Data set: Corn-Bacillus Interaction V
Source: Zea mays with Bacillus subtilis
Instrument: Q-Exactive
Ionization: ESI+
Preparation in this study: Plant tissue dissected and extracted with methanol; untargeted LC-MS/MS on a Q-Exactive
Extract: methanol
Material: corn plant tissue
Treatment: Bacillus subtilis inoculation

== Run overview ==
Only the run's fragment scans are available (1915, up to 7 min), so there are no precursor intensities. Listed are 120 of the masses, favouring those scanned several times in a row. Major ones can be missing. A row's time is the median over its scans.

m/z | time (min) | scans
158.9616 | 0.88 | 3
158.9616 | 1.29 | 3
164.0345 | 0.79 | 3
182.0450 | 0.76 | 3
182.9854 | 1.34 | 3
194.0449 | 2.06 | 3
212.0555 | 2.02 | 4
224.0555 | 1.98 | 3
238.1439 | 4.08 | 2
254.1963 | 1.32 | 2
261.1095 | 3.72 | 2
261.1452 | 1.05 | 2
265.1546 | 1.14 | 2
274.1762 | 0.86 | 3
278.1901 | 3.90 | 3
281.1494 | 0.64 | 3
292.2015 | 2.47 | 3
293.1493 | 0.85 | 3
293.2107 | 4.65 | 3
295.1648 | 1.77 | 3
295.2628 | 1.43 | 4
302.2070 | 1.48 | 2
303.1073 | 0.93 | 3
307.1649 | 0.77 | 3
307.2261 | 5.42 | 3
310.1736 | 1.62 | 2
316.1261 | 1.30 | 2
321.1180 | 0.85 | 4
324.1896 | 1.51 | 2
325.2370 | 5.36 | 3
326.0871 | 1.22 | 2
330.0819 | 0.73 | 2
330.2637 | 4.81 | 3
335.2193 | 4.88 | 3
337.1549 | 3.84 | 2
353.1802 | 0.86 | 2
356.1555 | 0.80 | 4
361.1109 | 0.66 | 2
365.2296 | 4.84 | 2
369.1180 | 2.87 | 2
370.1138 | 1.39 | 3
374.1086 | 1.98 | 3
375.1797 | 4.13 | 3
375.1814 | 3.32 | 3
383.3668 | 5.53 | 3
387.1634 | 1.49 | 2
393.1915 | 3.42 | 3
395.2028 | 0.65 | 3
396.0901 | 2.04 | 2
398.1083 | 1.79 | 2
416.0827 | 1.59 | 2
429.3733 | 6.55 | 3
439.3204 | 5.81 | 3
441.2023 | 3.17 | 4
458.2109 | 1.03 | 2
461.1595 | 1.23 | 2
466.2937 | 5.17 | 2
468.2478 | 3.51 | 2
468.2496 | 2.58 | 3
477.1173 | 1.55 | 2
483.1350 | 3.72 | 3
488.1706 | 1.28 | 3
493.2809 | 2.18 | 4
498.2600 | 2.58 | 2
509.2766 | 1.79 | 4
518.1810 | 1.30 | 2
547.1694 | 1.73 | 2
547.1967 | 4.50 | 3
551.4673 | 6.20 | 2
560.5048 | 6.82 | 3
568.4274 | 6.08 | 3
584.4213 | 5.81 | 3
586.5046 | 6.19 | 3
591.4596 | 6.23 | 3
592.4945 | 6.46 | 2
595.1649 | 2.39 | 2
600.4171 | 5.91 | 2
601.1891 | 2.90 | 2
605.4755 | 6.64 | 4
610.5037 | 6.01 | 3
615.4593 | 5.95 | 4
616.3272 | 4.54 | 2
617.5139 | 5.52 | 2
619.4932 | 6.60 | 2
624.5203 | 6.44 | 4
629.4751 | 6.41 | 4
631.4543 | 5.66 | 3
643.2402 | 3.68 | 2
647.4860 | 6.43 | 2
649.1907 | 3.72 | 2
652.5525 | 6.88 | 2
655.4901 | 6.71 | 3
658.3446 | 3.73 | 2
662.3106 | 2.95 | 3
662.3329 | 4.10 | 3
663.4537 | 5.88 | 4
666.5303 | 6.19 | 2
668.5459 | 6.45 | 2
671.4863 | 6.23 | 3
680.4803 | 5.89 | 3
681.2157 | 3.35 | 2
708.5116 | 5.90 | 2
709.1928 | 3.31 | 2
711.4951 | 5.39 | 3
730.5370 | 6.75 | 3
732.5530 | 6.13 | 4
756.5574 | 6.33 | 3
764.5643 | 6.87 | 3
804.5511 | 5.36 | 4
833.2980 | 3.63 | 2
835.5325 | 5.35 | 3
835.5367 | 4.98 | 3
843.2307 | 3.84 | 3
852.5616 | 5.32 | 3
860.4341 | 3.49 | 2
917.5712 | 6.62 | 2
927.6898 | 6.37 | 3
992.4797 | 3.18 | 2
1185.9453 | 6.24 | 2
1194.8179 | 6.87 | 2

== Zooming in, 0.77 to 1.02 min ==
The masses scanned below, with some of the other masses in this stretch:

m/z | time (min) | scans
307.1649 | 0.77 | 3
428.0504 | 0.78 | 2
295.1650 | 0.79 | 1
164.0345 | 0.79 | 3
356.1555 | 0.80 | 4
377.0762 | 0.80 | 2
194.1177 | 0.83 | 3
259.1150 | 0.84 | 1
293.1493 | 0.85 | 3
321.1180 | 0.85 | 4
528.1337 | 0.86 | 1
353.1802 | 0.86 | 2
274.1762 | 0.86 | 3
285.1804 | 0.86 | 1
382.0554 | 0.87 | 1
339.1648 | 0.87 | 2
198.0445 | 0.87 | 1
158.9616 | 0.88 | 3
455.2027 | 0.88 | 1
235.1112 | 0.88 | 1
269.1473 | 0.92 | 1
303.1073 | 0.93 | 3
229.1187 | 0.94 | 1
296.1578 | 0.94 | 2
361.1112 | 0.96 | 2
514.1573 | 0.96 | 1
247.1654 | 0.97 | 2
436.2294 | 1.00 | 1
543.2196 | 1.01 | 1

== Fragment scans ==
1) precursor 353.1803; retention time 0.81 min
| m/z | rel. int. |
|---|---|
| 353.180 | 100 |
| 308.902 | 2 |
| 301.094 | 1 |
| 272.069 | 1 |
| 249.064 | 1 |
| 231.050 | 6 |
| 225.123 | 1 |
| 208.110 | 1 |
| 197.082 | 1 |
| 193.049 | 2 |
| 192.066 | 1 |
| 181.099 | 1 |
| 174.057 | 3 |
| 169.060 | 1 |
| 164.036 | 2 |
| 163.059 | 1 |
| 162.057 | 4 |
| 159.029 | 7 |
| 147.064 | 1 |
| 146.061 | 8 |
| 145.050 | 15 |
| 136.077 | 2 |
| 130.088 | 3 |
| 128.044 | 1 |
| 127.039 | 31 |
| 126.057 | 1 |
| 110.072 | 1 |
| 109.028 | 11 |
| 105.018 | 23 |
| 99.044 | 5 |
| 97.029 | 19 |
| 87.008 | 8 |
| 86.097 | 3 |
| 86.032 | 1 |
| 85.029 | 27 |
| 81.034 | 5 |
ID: Likely formula C14H26N4O5 ([M+Na]+, ion C14H26N4NaO5+). This ion alone may not settle the call.
Fragment ions:
  81.034: C5H5O+
  85.029: C4H5O2+
  86.097: C5H12N+
  87.008: C3H3O3+
  97.029: C5H5O2+
  99.044: C5H7O2+
  105.018: C3H5O4+
  109.028: C6H5O2+
  110.072: C5H8N3+
  127.039: C6H7O3+
  146.061: C9H8NO+
  353.180: C14H26N4NaO5+ (precursor)

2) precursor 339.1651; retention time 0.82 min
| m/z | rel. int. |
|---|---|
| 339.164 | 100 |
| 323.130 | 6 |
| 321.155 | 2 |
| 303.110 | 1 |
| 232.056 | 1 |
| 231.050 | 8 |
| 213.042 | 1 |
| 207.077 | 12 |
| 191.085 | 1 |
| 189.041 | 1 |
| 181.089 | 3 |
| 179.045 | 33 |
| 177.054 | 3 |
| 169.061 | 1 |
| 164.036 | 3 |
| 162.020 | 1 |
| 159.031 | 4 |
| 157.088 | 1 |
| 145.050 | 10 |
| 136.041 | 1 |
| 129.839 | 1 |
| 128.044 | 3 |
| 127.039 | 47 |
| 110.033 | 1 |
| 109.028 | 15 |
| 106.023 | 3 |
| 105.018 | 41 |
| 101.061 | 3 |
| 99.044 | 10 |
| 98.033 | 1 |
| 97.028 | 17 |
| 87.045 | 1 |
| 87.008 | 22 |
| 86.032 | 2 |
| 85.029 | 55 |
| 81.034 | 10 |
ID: Low-mass fragments fit 105.018 C3H5O4+, 87.008 C3H3O3+, 85.029 C4H5O2+. Tentative formulas, best first: C15H23N4O5+ 0.08. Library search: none.

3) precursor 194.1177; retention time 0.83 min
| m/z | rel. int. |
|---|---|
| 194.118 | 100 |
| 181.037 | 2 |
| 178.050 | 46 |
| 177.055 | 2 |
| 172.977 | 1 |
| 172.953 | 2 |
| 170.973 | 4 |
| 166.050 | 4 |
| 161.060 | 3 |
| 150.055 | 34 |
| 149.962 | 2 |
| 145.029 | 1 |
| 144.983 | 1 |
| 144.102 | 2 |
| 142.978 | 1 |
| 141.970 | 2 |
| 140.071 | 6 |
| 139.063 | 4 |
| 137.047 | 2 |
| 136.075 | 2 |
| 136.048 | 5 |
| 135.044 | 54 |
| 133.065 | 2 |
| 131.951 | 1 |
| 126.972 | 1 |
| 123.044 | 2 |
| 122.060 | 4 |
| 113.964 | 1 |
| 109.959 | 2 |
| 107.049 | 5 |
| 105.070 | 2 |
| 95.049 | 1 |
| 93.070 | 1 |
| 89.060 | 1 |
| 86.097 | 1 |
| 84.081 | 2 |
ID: The ion is C11H16NO2+.
Fragment ions:
  107.049: C7H7O+ (loss of C4H9NO)
  122.060: C7H8NO+ (loss of C4H8O)
  123.044: C7H7O2+ (loss of C4H9N)
  135.044: C8H7O2+ (loss of C3H9N)
  140.071: C7H10NO2+ (loss of C4H6)
  144.102: C7H14NO2+ (loss of C4H2)
  150.055: C8H8NO2+ (loss of C3H8)
  194.118: C11H16NO2+ (precursor)

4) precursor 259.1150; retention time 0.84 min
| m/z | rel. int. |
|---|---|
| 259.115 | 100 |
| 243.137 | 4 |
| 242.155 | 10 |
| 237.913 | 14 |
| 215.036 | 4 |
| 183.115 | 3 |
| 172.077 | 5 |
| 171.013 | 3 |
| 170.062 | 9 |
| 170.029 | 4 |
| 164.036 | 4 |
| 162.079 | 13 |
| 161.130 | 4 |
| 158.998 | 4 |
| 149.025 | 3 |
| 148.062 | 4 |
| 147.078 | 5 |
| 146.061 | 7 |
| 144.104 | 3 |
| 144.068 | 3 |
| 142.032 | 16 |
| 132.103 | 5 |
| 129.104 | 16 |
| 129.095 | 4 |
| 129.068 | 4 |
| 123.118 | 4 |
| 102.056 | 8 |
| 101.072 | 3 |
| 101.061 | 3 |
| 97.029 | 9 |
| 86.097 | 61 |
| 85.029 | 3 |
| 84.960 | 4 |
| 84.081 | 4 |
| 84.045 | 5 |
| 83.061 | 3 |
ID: Low-mass fragments fit 86.097 C5H12N+. Commonly read as 86.097 (leucine or isoleucine immonium), though other structures fit. No confident formula. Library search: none.

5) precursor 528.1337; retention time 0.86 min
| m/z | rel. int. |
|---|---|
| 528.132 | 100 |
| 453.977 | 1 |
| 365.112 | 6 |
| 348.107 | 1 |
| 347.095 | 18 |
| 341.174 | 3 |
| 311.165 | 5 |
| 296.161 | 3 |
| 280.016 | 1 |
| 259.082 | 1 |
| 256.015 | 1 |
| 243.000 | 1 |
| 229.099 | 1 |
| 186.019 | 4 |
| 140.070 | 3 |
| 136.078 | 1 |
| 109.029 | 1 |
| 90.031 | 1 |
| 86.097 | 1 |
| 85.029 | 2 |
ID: [M+Na]+ of C20H27NO14; a weak lead is DIBOA + O-Hex-Hex, O=C1C(OC2OC(CO)C(OC3OC(CO)C(O)C(O)C3O)C(O)C2O)Oc2ccccc2N1O or something close to it. This ion alone may not settle the call.
Fragment ions:
  85.029: C4H5O2+
  86.097: C5H12N+
  90.031: C4H5NNa+
  109.029: C6H5O2+
  140.070: C7H10NO2+
  259.082: C11H15O7+
  365.112: C17H19NO8+•
  528.132: C20H27NNaO14+ (precursor)

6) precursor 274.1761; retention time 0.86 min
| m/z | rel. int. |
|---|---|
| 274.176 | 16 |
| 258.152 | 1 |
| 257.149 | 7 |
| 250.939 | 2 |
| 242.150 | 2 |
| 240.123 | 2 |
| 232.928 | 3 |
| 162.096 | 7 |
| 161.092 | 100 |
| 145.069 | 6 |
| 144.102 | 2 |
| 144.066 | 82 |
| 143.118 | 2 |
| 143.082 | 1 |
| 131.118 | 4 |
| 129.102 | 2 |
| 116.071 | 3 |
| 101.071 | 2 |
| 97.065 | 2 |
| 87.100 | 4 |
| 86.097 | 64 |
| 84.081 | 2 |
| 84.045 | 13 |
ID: Likely formula C12H23N3O4 ([M+H]+, ion C12H24N3O4+).
Possible structures for C12H23N3O4 [M+H]+ (probability):
  COC(=O)C(CCC(N)=O)NC(=O)C(N)CC(C)C (in silico) (0.13)
  CCC(C)C(N)C(=O)NC(CCC(N)=O)C(=O)OC (in silico) (0.05)
  other (0.82)
Fragment ions:
  84.045: C4H6NO+ (loss of C8H18N2O3)
  86.097: C5H12N+ (loss of C7H12N2O4)
  131.118: C6H15N2O+ (loss of C6H9NO3)
  144.066: C6H10NO3+ (loss of C6H14N2O)
  161.092: C6H13N2O3+ (loss of C6H11NO)
  257.149: C12H21N2O4+ (loss of NH3)
  274.176: C12H24N3O4+ (precursor)

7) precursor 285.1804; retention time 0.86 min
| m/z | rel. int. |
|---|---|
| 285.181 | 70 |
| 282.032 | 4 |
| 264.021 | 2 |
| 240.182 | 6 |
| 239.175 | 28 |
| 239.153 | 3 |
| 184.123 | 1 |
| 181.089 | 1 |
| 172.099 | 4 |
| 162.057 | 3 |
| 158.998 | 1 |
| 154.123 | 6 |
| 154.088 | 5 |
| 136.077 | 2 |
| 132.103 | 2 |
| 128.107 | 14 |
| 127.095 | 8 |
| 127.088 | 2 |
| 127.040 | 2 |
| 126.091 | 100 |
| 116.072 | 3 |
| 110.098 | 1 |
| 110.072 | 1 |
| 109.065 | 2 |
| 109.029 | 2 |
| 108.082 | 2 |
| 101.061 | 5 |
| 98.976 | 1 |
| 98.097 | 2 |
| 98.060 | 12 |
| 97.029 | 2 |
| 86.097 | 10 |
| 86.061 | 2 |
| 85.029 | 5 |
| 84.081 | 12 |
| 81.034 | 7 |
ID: The ion is C14H25N2O4+. Class: Carboxylic acids and derivatives.
Fragment ions:
  81.034: C5H5O+
  84.081: C5H10N+
  85.029: C4H5O2+
  86.097: C5H12N+ (loss of C9H13NO4)
  98.060: C5H8NO+ (loss of C9H17NO3)
  101.061: C5H9O2+ (loss of C9H16N2O2)
  126.091: C7H12NO+ (loss of C7H13NO3)
  128.107: C7H14NO+ (loss of C7H11NO3)
  154.123: C9H16NO+ (loss of C5H9NO3)
  239.175: C13H23N2O2+ (loss of CH2O2)
  285.181: C14H25N2O4+ (precursor)

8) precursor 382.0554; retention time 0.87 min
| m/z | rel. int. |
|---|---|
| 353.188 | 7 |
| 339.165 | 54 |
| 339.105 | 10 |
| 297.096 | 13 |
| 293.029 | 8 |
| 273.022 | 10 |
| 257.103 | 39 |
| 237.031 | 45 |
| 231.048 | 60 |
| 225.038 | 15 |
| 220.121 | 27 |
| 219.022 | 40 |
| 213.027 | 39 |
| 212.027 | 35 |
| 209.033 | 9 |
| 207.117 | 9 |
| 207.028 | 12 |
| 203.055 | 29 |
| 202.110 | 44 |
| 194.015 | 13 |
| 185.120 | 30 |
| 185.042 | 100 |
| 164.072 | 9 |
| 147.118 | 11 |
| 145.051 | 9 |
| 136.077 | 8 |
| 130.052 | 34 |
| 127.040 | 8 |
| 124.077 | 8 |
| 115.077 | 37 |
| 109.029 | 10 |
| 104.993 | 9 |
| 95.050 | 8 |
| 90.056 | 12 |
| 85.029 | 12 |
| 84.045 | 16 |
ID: Low-mass fragments fit 109.029 C6H5O2+, 90.056 C3H8NO2+, 85.029 C4H5O2+, 84.045 C4H6NO+. Commonly read as 84.045 (glutamate or glutamine fragment), though other structures fit. No confident formula. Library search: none.

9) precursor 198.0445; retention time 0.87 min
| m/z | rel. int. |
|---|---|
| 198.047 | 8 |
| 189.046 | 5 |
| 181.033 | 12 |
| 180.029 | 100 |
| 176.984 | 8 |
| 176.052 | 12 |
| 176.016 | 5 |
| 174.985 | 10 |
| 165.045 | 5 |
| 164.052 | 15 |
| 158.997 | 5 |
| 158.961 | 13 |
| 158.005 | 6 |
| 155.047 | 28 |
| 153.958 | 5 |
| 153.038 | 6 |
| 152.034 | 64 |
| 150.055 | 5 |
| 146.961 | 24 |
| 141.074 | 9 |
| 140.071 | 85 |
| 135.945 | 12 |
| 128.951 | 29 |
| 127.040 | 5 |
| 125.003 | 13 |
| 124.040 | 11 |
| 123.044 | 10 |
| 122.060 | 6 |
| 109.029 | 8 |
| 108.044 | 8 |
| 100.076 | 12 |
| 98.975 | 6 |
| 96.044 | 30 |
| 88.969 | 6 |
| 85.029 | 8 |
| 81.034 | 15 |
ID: Reads as calcium adduct ion (CaC7H12NO3+).

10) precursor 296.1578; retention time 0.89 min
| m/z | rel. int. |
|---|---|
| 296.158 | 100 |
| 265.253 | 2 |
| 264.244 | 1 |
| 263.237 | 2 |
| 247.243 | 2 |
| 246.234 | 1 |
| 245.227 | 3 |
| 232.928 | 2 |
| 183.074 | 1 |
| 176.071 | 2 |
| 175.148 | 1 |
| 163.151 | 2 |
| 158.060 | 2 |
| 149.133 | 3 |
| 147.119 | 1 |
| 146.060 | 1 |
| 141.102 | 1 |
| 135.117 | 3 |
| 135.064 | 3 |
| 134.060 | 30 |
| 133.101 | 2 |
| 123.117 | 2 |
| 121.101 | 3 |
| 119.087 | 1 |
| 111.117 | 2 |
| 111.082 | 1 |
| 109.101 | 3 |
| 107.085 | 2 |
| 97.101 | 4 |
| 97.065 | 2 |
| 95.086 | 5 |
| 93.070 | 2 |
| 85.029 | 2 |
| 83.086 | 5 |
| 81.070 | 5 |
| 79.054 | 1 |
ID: Comes out with scan 6, and the two masses fit one molecule, C12H23N3O4, as [M+H]+ there and [M+Na]+ here. That would make the ion C12H23N3NaO4+.
Fragment ions:
  79.054: C6H7+
  81.070: C6H9+
  83.086: C6H11+
  85.029: C4H5O2+
  93.070: C7H9+
  95.086: C7H11+
  97.065: C6H9O+ (loss of C6H14N3NaO3)
  97.101: C7H13+ (loss of C5H10N3NaO4)
  107.085: C8H11+ (loss of C4H12N3NaO4)
  109.101: C8H13+ (loss of C4H10N3NaO4)
  111.117: C8H15+ (loss of C4H8N3NaO4)
  121.101: C9H13+ (loss of C3H10N3NaO4)
  123.117: C9H15+ (loss of C3H8N3NaO4)
  133.101: C10H13+
  134.060: C8H8NO+
  135.117: C10H15+ (loss of C2H8N3NaO4)
  141.102: C7H13N2O+ (loss of C5H10NNaO3)
  146.060: C9H8NO+
  149.133: C11H17+ (loss of CH6N3NaO4)
  158.060: C10H8NO+
  176.071: C10H10NO2+
  183.074: C6H12N2NaO3+ (loss of C6H11NO)
  296.158: C12H23N3NaO4+ (precursor)

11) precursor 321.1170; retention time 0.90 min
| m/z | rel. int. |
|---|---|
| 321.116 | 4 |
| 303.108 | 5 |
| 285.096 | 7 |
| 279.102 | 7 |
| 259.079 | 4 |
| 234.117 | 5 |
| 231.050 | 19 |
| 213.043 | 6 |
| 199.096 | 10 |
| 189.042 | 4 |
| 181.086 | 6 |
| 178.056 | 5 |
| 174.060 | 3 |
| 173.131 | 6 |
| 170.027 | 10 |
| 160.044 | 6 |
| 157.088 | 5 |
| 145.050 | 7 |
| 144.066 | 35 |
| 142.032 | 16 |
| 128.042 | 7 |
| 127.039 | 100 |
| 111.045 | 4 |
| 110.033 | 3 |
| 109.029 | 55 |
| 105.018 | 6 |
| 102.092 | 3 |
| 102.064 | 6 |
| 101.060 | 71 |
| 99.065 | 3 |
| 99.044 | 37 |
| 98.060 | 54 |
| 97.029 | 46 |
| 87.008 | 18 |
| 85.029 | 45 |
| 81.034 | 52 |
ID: Likely formula C13H20O9 ([M+H]+, ion C13H21O9+).
Fragment ions:
  81.034: C5H5O+
  85.029: C4H5O2+
  87.008: C3H3O3+
  97.029: C5H5O2+
  99.044: C5H7O2+
  101.060: C5H9O2+
  105.018: C3H5O4+
  109.029: C6H5O2+
  127.039: C6H7O3+ (loss of C7H14O6)
  145.050: C6H9O4+ (loss of C7H12O5)
  181.086: C10H13O3+ (loss of C3H8O6)
  199.096: C10H15O4+ (loss of C3H6O5)
  231.050: C9H11O7+ (loss of C4H10O2)
  285.096: C13H17O7+ (loss of 2 H2O)
  303.108: C13H19O8+ (loss of H2O)
  321.116: C13H21O9+ (precursor)

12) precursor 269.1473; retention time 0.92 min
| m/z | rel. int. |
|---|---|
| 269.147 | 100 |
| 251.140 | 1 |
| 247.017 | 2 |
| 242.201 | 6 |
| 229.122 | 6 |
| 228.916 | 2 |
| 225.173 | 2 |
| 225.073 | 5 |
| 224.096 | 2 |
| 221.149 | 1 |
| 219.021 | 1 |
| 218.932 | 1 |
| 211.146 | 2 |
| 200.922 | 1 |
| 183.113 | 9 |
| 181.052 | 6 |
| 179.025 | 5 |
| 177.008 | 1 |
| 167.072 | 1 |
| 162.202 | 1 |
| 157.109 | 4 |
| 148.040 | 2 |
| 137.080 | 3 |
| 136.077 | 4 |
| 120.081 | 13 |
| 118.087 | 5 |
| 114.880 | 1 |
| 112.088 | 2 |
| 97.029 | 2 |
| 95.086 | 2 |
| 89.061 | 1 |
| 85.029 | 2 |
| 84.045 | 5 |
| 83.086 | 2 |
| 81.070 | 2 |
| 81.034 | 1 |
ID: Likely formula C11H22N2O4 ([M+Na]+, ion C11H22N2NaO4+). This ion alone may not settle the call.
Fragment ions:
  81.034: C5H5O+
  81.070: C6H9+ (loss of C5H13N2NaO4)
  83.086: C6H11+ (loss of C5H11N2NaO4)
  84.045: C4H6NO+ (loss of C7H16NNaO3)
  85.029: C4H5O2+ (loss of C7H17N2NaO2)
  89.061: C4H9O2+ (loss of C7H13N2NaO2)
  95.086: C7H11+ (loss of C4H11N2NaO4)
  97.029: C5H5O2+
  118.087: C5H12NO2+ (loss of C6H10NNaO2)
  120.081: C8H10N+
  137.080: C5H13O4+ (loss of C6H9N2Na)
  183.113: C9H15N2O2+
  211.146: C11H19N2O2+
  221.149: C9H21N2O4+ (loss of C2HNa)
  269.147: C11H22N2NaO4+ (precursor)

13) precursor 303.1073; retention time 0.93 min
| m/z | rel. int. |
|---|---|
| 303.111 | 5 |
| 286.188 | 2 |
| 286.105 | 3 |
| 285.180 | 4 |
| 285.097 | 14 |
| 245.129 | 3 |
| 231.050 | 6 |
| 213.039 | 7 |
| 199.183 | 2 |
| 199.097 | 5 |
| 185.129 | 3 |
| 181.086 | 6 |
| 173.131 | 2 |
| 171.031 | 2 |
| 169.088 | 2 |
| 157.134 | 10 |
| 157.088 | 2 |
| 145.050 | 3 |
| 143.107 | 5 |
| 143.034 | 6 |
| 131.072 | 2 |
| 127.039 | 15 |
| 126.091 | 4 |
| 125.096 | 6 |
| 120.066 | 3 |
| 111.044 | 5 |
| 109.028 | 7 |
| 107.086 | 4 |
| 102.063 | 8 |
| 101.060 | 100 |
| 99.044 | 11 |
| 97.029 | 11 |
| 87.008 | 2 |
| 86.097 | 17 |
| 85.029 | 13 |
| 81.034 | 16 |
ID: Elutes with scan 11, and the two masses fit one molecule, C13H20O9, as [M+H]+ there and [M+H-H2O]+ here. The ion is then C13H19O8+.
Fragment ions:
  81.034: C5H5O+
  85.029: C4H5O2+
  97.029: C5H5O2+
  99.044: C5H7O2+
  101.060: C5H9O2+
  109.028: C6H5O2+ (loss of C7H14O6)
  111.044: C6H7O2+ (loss of C7H12O6)
  125.096: C8H13O+ (loss of C5H6O7)
  127.039: C6H7O3+ (loss of C7H12O5)
  143.034: C6H7O4+ (loss of C7H12O4)
  143.107: C8H15O2+ (loss of C5H4O6)
  181.086: C10H13O3+ (loss of C3H6O5)
  199.097: C10H15O4+ (loss of C3H4O4)
  213.039: C9H9O6+ (loss of C4H10O2)
  231.050: C9H11O7+ (loss of C4H8O)
  285.097: C13H17O7+ (loss of H2O)
  303.111: C13H19O8+ (precursor)

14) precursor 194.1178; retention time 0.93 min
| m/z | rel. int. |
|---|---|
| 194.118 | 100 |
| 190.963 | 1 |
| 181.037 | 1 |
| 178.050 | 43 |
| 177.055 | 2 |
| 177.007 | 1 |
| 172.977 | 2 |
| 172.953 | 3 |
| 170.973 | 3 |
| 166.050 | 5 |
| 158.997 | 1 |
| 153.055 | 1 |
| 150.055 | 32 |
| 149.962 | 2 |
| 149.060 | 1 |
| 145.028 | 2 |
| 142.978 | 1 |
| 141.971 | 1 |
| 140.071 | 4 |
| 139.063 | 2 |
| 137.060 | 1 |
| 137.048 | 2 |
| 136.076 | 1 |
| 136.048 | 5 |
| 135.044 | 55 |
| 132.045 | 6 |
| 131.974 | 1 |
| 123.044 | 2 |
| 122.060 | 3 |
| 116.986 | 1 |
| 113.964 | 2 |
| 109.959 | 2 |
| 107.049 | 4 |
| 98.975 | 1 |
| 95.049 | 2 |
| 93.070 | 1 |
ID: The ion is C11H16NO2+.
Fragment ions:
  95.049: C6H7O+ (loss of C5H9NO)
  107.049: C7H7O+ (loss of C4H9NO)
  122.060: C7H8NO+ (loss of C4H8O)
  123.044: C7H7O2+ (loss of C4H9N)
  132.045: C8H6NO+
  135.044: C8H7O2+ (loss of C3H9N)
  140.071: C7H10NO2+ (loss of C4H6)
  150.055: C8H8NO2+ (loss of C3H8)
  194.118: C11H16NO2+ (precursor)

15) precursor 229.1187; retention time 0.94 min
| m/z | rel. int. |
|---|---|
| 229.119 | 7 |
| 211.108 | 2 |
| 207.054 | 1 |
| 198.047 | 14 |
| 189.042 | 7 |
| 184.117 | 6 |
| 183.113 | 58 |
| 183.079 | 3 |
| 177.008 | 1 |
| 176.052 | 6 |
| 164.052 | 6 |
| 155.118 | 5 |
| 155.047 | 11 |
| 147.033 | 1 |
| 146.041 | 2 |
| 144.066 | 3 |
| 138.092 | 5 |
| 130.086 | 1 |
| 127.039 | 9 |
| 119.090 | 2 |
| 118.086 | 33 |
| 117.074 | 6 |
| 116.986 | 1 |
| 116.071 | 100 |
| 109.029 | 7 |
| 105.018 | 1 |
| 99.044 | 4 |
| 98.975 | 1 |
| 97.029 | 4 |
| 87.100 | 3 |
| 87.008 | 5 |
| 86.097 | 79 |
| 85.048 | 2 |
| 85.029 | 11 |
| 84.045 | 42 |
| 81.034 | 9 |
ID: The ion is C10H17N2O4+.
Fragment ions:
  81.034: C5H5O+ (loss of C5H12N2O3)
  84.045: C4H6NO+ (loss of C6H11NO3)
  85.029: C4H5O2+ (loss of C6H12N2O2)
  86.097: C5H12N+ (loss of C5H5NO4)
  87.008: C3H3O3+ (loss of C7H14N2O)
  99.044: C5H7O2+ (loss of C5H10N2O2)
  109.029: C6H5O2+ (loss of C4H12N2O2)
  116.071: C5H10NO2+ (loss of C5H7NO2)
  118.086: C5H12NO2+ (loss of C5H5NO2)
  127.039: C6H7O3+ (loss of C4H10N2O)
  138.092: C8H12NO+ (loss of C2H5NO3)
  155.118: C8H15N2O+ (loss of C2H2O3)
  183.113: C9H15N2O2+ (loss of CH2O2)
  229.119: C10H17N2O4+ (precursor)

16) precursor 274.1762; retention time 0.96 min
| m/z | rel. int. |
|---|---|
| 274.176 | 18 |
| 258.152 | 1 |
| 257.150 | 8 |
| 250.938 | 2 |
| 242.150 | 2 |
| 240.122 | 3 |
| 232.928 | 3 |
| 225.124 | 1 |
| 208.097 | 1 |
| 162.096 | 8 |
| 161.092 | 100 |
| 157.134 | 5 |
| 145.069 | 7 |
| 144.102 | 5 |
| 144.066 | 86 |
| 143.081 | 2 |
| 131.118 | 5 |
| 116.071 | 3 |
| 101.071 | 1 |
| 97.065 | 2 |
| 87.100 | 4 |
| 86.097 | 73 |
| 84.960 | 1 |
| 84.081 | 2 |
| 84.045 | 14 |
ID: Likely formula C12H23N3O4 ([M+H]+, ion C12H24N3O4+).
Possible structures for C12H23N3O4 [M+H]+ (probability):
  COC(=O)C(CCC(N)=O)NC(=O)C(N)CC(C)C (in silico) (0.13)
  CCC(C)C(N)C(=O)NC(CCC(N)=O)C(=O)OC (in silico) (0.05)
  other (0.82)
Fragment ions:
  84.045: C4H6NO+ (loss of C8H18N2O3)
  86.097: C5H12N+ (loss of C7H12N2O4)
  131.118: C6H15N2O+ (loss of C6H9NO3)
  144.066: C6H10NO3+ (loss of C6H14N2O)
  144.102: C7H14NO2+ (loss of C5H10N2O2)
  157.134: C8H17N2O+ (loss of C4H7NO3)
  161.092: C6H13N2O3+ (loss of C6H11NO)
  257.150: C12H21N2O4+ (loss of NH3)
  274.176: C12H24N3O4+ (precursor)

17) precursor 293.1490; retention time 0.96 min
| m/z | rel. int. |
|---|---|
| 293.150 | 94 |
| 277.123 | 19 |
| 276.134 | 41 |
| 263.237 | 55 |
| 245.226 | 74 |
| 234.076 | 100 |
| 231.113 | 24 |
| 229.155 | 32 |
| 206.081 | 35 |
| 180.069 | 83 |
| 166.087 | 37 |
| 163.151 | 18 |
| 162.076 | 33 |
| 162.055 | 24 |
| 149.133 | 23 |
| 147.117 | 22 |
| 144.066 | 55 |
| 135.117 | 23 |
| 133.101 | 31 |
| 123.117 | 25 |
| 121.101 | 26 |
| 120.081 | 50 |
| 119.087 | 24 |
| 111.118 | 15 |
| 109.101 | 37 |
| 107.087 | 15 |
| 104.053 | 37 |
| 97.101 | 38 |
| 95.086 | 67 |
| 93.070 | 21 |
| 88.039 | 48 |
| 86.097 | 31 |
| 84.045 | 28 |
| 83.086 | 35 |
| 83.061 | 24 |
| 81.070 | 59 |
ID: Precursor loses C3H9N to 234.076. Low-mass fragments fit 149.133 C11H17+, 147.117 C11H15+, 144.066 C6H10NO3+, 135.117 C10H15+, 133.101 C10H13+, 123.117 C9H15+, 121.101 C9H13+, 120.081 C8H10N+, 109.101 C8H13+, 97.101 C7H13+, 95.086 C7H11+, 93.070 C7H9+, 88.039 C3H6NO2+, 86.097 C5H12N+, 84.045 C4H6NO+, 83.086 C6H11+, 83.061 C4H7N2+, 81.070 C6H9+. Commonly read as 120.081 (phenylalanine immonium), 86.097 (leucine or isoleucine immonium), 84.045 (glutamate or glutamine fragment), though other structures fit. No confident formula. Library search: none.

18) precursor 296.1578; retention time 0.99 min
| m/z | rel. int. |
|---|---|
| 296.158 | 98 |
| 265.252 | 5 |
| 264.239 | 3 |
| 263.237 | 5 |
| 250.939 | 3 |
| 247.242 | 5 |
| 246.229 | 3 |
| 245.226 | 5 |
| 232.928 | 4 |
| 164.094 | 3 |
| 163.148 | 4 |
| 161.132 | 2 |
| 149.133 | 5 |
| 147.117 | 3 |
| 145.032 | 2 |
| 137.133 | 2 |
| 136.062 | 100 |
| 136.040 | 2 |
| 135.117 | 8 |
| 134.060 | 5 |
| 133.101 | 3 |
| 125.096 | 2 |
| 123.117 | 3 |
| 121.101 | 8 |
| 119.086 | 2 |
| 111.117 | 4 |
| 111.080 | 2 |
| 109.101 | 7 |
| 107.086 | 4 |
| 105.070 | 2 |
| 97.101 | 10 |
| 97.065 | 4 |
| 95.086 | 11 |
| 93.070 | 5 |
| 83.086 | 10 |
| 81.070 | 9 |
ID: Elutes with scan 6, and the two masses fit one molecule, C12H23N3O4, as [M+H]+ there and [M+Na]+ here. That would make the ion C12H23N3NaO4+.
Fragment ions:
  81.070: C6H9+
  83.086: C6H11+
  93.070: C7H9+
  95.086: C7H11+
  97.101: C7H13+ (loss of C5H10N3NaO4)
  109.101: C8H13+ (loss of C4H10N3NaO4)
  111.117: C8H15+ (loss of C4H8N3NaO4)
  121.101: C9H13+ (loss of C3H10N3NaO4)
  134.060: C8H8NO+
  135.117: C10H15+ (loss of C2H8N3NaO4)
  149.133: C11H17+ (loss of CH6N3NaO4)
  296.158: C12H23N3NaO4+ (precursor)

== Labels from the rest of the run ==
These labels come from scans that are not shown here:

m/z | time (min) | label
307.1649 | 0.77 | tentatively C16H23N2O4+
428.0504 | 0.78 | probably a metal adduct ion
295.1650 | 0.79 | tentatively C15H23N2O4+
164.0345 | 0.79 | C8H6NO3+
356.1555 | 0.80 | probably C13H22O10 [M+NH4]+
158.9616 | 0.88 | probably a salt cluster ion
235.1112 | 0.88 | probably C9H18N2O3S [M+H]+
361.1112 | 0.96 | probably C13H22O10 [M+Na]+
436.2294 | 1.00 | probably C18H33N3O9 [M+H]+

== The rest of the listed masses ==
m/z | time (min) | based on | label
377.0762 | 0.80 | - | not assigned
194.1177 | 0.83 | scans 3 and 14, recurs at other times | C11H16NO2+ (perhaps background, or a peak's tail)
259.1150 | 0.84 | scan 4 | not assigned
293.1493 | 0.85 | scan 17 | not assigned
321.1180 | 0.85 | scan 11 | probably C13H20O9 [M+H]+
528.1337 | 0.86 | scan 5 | tentatively DIBOA + O-Hex-Hex or an isomer, C20H27NO14 [M+Na]+
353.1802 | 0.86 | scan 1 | probably C14H26N4O5 [M+Na]+
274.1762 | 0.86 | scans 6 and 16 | probably C12H23N3O4 [M+H]+
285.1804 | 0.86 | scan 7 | C14H25N2O4+
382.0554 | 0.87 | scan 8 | not assigned
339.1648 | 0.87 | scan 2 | not assigned
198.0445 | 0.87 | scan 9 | probably a calcium adduct ion
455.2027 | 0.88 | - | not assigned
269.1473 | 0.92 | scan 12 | probably C11H22N2O4 [M+Na]+
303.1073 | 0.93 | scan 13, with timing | probably [M+H-H2O]+ of the molecule that gives 321.1180 (C13H20O9)
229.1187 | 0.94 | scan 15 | C10H17N2O4+
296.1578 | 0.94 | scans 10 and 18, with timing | probably [M+Na]+ of the molecule that gives 274.1762 (C12H23N3O4)
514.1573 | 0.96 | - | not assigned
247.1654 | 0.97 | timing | probably [M+H]+ of the molecule that gives 269.1473 (C11H22N2O4)
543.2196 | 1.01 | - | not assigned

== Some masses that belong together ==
- At 0.85 min, 2 masses probably come from one molecule, C13H20O9: 321.1180 [M+H]+ and 303.1073 [M+H-H2O]+.
- At 0.86 min, 2 masses probably come from one molecule, C12H23N3O4: 274.1762 [M+H]+ and 296.1578 [M+Na]+.
- At 0.92 min, 2 masses probably come from one molecule, C11H22N2O4: 269.1473 [M+Na]+ and 247.1654 [M+H]+.